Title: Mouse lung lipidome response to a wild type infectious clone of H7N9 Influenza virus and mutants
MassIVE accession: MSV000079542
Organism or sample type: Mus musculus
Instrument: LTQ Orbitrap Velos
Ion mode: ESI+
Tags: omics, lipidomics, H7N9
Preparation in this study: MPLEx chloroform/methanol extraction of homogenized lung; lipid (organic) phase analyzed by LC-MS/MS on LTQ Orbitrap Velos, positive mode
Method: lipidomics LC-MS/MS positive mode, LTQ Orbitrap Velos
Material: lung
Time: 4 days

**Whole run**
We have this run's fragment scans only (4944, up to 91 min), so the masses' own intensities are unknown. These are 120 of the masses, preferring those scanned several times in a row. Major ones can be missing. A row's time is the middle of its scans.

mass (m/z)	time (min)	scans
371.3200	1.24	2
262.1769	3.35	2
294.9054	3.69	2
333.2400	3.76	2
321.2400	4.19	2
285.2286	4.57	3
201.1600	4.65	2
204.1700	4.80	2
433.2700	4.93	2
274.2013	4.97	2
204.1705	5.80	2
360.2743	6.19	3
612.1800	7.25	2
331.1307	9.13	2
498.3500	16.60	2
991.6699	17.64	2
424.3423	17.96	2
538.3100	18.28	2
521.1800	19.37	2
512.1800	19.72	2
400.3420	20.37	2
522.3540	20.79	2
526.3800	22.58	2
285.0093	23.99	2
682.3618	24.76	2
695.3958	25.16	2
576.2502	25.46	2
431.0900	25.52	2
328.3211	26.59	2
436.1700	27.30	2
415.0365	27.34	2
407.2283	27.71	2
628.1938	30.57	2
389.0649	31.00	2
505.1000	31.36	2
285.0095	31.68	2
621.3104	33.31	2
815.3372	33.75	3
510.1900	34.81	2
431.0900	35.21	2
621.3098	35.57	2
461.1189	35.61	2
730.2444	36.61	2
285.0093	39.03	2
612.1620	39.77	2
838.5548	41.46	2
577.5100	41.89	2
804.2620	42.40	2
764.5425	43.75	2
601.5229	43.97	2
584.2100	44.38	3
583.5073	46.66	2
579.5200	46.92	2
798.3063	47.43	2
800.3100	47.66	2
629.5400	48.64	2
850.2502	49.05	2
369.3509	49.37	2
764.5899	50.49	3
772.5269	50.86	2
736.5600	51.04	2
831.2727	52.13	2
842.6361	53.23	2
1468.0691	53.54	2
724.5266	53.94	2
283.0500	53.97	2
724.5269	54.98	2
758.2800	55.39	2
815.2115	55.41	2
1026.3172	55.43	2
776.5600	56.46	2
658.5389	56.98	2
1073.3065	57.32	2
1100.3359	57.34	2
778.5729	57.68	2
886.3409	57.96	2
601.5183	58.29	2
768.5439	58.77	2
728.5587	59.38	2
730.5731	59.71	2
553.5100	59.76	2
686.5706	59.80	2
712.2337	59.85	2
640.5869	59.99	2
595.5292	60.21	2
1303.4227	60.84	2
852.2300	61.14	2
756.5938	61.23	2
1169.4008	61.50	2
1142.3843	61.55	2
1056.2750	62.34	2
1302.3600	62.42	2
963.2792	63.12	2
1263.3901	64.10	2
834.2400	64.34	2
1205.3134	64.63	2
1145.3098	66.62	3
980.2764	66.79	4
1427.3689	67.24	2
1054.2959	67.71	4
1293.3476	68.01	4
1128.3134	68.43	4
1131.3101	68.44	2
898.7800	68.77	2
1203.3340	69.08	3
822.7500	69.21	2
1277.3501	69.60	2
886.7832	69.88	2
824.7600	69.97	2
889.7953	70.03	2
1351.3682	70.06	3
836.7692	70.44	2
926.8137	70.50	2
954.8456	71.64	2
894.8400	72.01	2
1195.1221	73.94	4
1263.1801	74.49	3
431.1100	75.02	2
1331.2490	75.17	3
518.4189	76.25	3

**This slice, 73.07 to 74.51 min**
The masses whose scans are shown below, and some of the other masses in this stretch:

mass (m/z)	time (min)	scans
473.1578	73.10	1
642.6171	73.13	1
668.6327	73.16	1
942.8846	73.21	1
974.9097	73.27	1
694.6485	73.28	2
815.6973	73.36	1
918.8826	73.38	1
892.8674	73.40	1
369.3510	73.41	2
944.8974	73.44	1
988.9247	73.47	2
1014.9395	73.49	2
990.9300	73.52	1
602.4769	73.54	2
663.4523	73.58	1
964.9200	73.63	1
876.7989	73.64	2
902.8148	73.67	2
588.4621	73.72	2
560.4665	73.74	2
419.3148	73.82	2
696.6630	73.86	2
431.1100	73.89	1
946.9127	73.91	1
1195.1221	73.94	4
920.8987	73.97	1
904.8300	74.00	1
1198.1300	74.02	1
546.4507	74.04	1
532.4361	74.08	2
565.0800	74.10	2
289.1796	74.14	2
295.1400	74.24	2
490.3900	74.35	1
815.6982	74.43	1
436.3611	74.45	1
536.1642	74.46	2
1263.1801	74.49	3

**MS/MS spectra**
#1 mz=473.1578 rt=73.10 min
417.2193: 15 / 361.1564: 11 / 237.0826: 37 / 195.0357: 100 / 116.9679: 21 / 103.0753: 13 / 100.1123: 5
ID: Low-mass fragments fit 103.0753 C5H11O2+, 100.1123 C6H14N+. Candidate ion formulas, none certain: C20H29N2O9S+ 0.08.

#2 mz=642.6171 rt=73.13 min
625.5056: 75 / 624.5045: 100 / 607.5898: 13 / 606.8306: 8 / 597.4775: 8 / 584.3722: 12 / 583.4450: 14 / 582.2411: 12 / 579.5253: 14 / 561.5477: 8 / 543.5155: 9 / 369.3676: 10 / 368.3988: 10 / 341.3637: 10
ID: Composition C43H80NO2+; not identified further. A better scan would help confirm this.

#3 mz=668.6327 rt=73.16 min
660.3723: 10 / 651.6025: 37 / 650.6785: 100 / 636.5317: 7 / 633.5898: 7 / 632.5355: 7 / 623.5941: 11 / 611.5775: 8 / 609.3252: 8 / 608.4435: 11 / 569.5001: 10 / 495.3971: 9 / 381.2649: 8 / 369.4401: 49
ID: Ion formula probably C45H82NO2+. A better scan would help confirm this.

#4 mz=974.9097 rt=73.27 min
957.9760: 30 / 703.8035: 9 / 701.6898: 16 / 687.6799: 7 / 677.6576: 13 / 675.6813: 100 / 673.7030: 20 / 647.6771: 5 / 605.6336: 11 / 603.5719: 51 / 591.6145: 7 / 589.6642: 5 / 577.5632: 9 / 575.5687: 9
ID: Ion formula probably C62H120NO6+.

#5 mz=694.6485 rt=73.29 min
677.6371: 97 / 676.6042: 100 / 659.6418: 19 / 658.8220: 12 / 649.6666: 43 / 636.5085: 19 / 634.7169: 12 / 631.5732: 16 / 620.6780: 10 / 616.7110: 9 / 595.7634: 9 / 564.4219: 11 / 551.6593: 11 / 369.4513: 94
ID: Reads as inorganic or metal-containing ion.

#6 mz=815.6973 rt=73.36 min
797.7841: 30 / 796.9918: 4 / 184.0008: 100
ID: A weak lead: SM 42:1;O2, C47H95N2O6P, [M+H]+.
Annotated peaks:
184.0008: C3H7NO6P+

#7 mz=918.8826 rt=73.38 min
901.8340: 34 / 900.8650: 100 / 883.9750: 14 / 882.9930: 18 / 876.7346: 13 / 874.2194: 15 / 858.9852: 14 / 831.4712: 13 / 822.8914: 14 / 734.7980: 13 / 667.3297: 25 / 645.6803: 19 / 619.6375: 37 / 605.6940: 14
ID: Ion formula probably C59H116NO5+.

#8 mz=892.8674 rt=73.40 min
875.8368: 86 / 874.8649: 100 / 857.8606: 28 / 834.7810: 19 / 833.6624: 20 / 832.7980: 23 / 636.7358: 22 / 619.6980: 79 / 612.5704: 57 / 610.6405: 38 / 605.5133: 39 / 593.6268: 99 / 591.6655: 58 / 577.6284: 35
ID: Ion formula probably C57H114NO5+.

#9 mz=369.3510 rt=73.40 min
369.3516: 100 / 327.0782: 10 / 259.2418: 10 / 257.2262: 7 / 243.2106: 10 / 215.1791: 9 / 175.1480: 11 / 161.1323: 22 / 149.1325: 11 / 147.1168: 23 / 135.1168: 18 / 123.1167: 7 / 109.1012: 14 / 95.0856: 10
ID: Composition C27H45+; not identified further. Class: Steroids and steroid derivatives.
Annotated peaks:
95.0856: C7H11+
109.1012: C8H13+
123.1167: C9H15+
135.1168: C10H15+
147.1168: C11H15+
149.1325: C11H17+
161.1323: C12H17+
175.1480: C13H19+
215.1791: C16H23+
243.2106: C18H27+
257.2262: C19H29+
259.2418: C19H31+
369.3516: C27H45+ precursor

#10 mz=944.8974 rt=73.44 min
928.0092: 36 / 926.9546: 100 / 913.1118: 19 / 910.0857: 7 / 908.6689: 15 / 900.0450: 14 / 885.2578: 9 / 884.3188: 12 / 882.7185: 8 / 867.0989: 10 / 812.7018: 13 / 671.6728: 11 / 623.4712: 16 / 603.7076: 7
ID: Ion formula probably C61H118NO5+. A better scan would help confirm this.

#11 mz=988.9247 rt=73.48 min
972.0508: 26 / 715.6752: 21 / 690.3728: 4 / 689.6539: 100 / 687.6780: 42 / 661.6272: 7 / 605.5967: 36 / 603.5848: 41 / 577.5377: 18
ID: Composition C63H122NO6+; not identified further.

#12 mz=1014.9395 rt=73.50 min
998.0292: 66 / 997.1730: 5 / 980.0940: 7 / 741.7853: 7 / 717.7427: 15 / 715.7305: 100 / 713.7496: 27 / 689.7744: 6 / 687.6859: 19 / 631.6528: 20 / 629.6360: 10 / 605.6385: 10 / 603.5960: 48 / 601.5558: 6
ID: Composition C65H124NO6+; not identified further. A better scan would help confirm this.
Annotated peaks:
601.5558: C40H73O3+
715.7305: C49H95O2+
741.7853: C52H101O+

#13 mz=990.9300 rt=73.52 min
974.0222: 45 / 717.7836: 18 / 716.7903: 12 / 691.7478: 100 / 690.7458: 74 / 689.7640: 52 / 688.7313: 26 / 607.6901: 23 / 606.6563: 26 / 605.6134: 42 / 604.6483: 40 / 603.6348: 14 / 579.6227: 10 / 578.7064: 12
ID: Ion formula probably C63H122NO6+. What was isolated is the M+2 isotope of that ion.

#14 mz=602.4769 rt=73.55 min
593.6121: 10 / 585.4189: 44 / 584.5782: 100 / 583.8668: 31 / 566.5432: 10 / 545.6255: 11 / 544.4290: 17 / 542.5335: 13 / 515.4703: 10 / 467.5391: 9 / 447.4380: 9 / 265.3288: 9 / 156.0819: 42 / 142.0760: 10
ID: Ion formula probably C37H64NO5+. A better scan would help confirm this.

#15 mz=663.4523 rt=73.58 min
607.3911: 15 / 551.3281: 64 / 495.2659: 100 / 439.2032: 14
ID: Likely Tris(2,4-di-tert-butylphenyl)phosphate, CC(C)(C)c1ccc(OP(=O)(Oc2ccc(C(C)(C)C)cc2C(C)(C)C)Oc2ccc(C(C)(C)C)cc2C(C)(C)C)c(C(C)(C)C)c1 (C42H63O4P, [M+H]+).
Ranked candidates for C42H63O4P [M+H]+:
Tris(2,4-di-tert-butylphenyl)phosphate, CC(C)(C)c1ccc(OP(=O)(Oc2ccc(C(C)(C)C)cc2C(C)(C)C)Oc2ccc(C(C)(C)C)cc2C(C)(C)C)c(C(C)(C)C)c1 80%
tris(3,5-ditert-butylphenyl) phosphate, CC(C)(C)c1cc(OP(=O)(Oc2cc(C(C)(C)C)cc(C(C)(C)C)c2)Oc2cc(C(C)(C)C)cc(C(C)(C)C)c2)cc(C(C)(C)C)c1 4%
something else 16%
Annotated peaks:
439.2032: C26H32O4P+
495.2659: C30H40O4P+
551.3281: C34H48O4P+
607.3911: C38H56O4P+ (loss of C4H8)

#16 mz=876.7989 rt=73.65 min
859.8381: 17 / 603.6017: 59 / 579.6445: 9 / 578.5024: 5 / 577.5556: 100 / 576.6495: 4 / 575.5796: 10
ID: C55H106NO6+; most likely C55H102O6 as [M+NH4]+. No structure assigned.
Annotated peaks:
577.5556: C38H73O3+
579.6445: C40H83O+

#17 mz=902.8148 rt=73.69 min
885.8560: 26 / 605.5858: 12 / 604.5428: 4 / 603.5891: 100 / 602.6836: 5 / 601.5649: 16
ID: Ion formula probably C57H108NO6+.

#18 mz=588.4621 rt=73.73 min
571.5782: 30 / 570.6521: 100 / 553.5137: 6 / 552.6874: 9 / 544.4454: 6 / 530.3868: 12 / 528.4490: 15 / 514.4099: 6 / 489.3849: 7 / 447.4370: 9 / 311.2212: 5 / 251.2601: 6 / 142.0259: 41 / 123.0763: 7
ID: Ion formula probably C36H62NO5+. A better scan would help confirm this.

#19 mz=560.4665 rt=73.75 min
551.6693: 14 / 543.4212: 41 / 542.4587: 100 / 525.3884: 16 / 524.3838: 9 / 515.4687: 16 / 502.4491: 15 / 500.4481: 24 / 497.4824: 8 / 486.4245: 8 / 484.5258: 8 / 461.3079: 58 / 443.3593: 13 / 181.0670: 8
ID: Ion formula probably C35H62NO4+.

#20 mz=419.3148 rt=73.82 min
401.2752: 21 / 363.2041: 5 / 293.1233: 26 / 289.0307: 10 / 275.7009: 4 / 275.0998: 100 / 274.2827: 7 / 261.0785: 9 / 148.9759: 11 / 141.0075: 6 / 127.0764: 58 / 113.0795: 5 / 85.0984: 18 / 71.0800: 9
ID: Composition C26H43O4+; not identified further. A better scan would help confirm this. Much of the strong signal is not assigned to this ion.

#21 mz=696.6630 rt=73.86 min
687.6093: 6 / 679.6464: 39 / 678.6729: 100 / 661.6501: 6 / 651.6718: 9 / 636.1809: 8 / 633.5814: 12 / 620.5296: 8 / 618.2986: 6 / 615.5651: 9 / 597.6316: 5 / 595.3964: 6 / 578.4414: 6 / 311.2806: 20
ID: Ion formula probably C47H86NO2+. A better scan would help confirm this.

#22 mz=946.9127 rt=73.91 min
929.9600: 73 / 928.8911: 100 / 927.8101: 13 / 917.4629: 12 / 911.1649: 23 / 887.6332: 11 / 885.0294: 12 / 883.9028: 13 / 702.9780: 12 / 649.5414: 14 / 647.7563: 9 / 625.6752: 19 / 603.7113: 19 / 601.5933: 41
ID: Ion formula probably C61H120NO5+. A better scan would help confirm this.

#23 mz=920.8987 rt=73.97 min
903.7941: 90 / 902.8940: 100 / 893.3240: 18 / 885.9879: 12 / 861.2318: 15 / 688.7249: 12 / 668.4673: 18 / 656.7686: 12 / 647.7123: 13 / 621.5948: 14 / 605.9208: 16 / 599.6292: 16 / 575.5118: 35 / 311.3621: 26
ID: Ion formula probably C59H118NO5+.

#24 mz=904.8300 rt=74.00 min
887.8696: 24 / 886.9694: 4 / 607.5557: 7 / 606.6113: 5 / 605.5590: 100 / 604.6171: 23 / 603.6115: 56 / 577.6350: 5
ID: Composition C57H110NO6+; not identified further. A better scan would help confirm this.

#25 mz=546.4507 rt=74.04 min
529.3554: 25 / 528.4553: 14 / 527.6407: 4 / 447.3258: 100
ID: Ion formula probably C34H60NO4+. A better scan would help confirm this. Much of the strong signal is not assigned to this ion.

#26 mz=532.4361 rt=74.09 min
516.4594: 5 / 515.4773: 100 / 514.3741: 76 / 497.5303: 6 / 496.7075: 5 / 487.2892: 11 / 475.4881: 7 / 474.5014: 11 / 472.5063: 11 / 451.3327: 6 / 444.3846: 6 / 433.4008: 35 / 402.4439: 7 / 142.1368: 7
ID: Ion formula probably C33H58NO4+. A better scan would help confirm this. Much of the strong signal is not assigned to this ion.

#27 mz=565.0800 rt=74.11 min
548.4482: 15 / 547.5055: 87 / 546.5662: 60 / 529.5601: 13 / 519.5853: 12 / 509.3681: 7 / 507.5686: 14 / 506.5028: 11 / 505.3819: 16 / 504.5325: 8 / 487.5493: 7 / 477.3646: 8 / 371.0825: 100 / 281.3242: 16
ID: Ion formula probably C16H27N2O16P2+. A better scan would help confirm this.

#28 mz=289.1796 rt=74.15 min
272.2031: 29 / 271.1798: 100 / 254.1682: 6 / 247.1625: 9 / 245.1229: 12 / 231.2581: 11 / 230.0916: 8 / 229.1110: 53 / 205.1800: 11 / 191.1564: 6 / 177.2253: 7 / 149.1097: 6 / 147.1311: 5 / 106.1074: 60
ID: Ion formula probably C18H25O3+. A better scan would help confirm this. Much of the strong signal is not assigned to this ion.

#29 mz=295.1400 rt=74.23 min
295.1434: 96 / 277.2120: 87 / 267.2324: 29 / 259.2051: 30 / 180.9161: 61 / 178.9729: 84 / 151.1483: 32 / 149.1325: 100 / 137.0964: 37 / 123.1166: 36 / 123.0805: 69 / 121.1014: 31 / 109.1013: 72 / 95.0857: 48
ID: Low-mass fragments fit 149.1325 C11H17+, 137.0964 C9H13O+, 123.1166 C9H15+, 123.0805 C8H11O+, 121.1014 C9H13+, 109.1013 C8H13+, 95.0857 C7H11+.

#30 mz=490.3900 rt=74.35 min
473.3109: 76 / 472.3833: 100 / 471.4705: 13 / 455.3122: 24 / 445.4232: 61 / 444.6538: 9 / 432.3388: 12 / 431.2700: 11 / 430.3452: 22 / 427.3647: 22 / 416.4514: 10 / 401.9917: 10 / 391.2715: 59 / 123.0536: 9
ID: Ion formula probably C30H52NO4+. A better scan would help confirm this.

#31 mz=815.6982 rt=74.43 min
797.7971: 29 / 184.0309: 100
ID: Likely the lipid SM 42:1;O2 (C47H95N2O6P, [M+H]+).

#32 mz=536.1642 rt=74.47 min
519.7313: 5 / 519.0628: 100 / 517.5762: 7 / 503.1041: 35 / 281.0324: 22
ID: Reads as siloxane background ion. A better scan would help confirm this.

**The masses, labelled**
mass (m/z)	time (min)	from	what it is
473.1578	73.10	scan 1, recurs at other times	no label (perhaps background, or a peak's tail)
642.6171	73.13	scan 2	probably C43H80NO2+
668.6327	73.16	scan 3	tentatively C45H82NO2+
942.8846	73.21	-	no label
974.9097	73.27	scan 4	tentatively C62H120NO6+
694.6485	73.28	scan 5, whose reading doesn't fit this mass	no label
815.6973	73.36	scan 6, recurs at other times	tentatively SM 42:1;O2, C47H95N2O6P [M+H]+ (perhaps background, or a peak's tail)
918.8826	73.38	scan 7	tentatively C59H116NO5+
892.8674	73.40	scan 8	tentatively C57H114NO5+
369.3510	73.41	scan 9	C27H45+
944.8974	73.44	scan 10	tentatively C61H118NO5+
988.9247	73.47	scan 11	probably C63H122NO6+
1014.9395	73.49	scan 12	probably C65H124NO6+
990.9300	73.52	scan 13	perhaps an isotope peak of C63H122NO6+
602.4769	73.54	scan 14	tentatively C37H64NO5+
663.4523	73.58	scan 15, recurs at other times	likely Tris(2,4-di-tert-butylphenyl)phosphate, C42H63O4P [M+H]+, usually a lab contaminant (perhaps background, or a peak's tail)
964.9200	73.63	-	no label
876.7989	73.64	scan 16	probably C55H102O6 [M+NH4]+
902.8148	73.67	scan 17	tentatively C57H108NO6+
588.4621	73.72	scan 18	tentatively C36H62NO5+
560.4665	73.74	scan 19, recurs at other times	tentatively C35H62NO4+ (perhaps background, or a peak's tail)
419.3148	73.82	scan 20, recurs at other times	probably C26H43O4+ (the spectrum may be mixed) (perhaps background, or a peak's tail)
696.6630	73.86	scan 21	tentatively C47H86NO2+
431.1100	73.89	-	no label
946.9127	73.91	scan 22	tentatively C61H120NO5+
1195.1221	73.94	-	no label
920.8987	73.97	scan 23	tentatively C59H118NO5+
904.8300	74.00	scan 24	probably C57H110NO6+
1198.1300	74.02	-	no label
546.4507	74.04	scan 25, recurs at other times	tentatively C34H60NO4+ (the spectrum may be mixed) (perhaps background, or a peak's tail)
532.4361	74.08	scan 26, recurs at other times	tentatively C33H58NO4+ (the spectrum may be mixed) (perhaps background, or a peak's tail)
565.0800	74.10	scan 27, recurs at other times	tentatively C16H27N2O16P2+ (perhaps background, or a peak's tail)
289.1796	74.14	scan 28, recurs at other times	tentatively C18H25O3+ (the spectrum may be mixed) (perhaps background, or a peak's tail)
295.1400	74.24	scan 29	no label
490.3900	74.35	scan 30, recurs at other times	tentatively C30H52NO4+ (perhaps background, or a peak's tail)
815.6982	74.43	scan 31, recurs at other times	likely SM 42:1;O2, C47H95N2O6P [M+H]+ (perhaps background, or a peak's tail)
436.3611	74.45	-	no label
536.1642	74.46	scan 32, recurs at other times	probably a siloxane background ion (perhaps background, or a peak's tail)
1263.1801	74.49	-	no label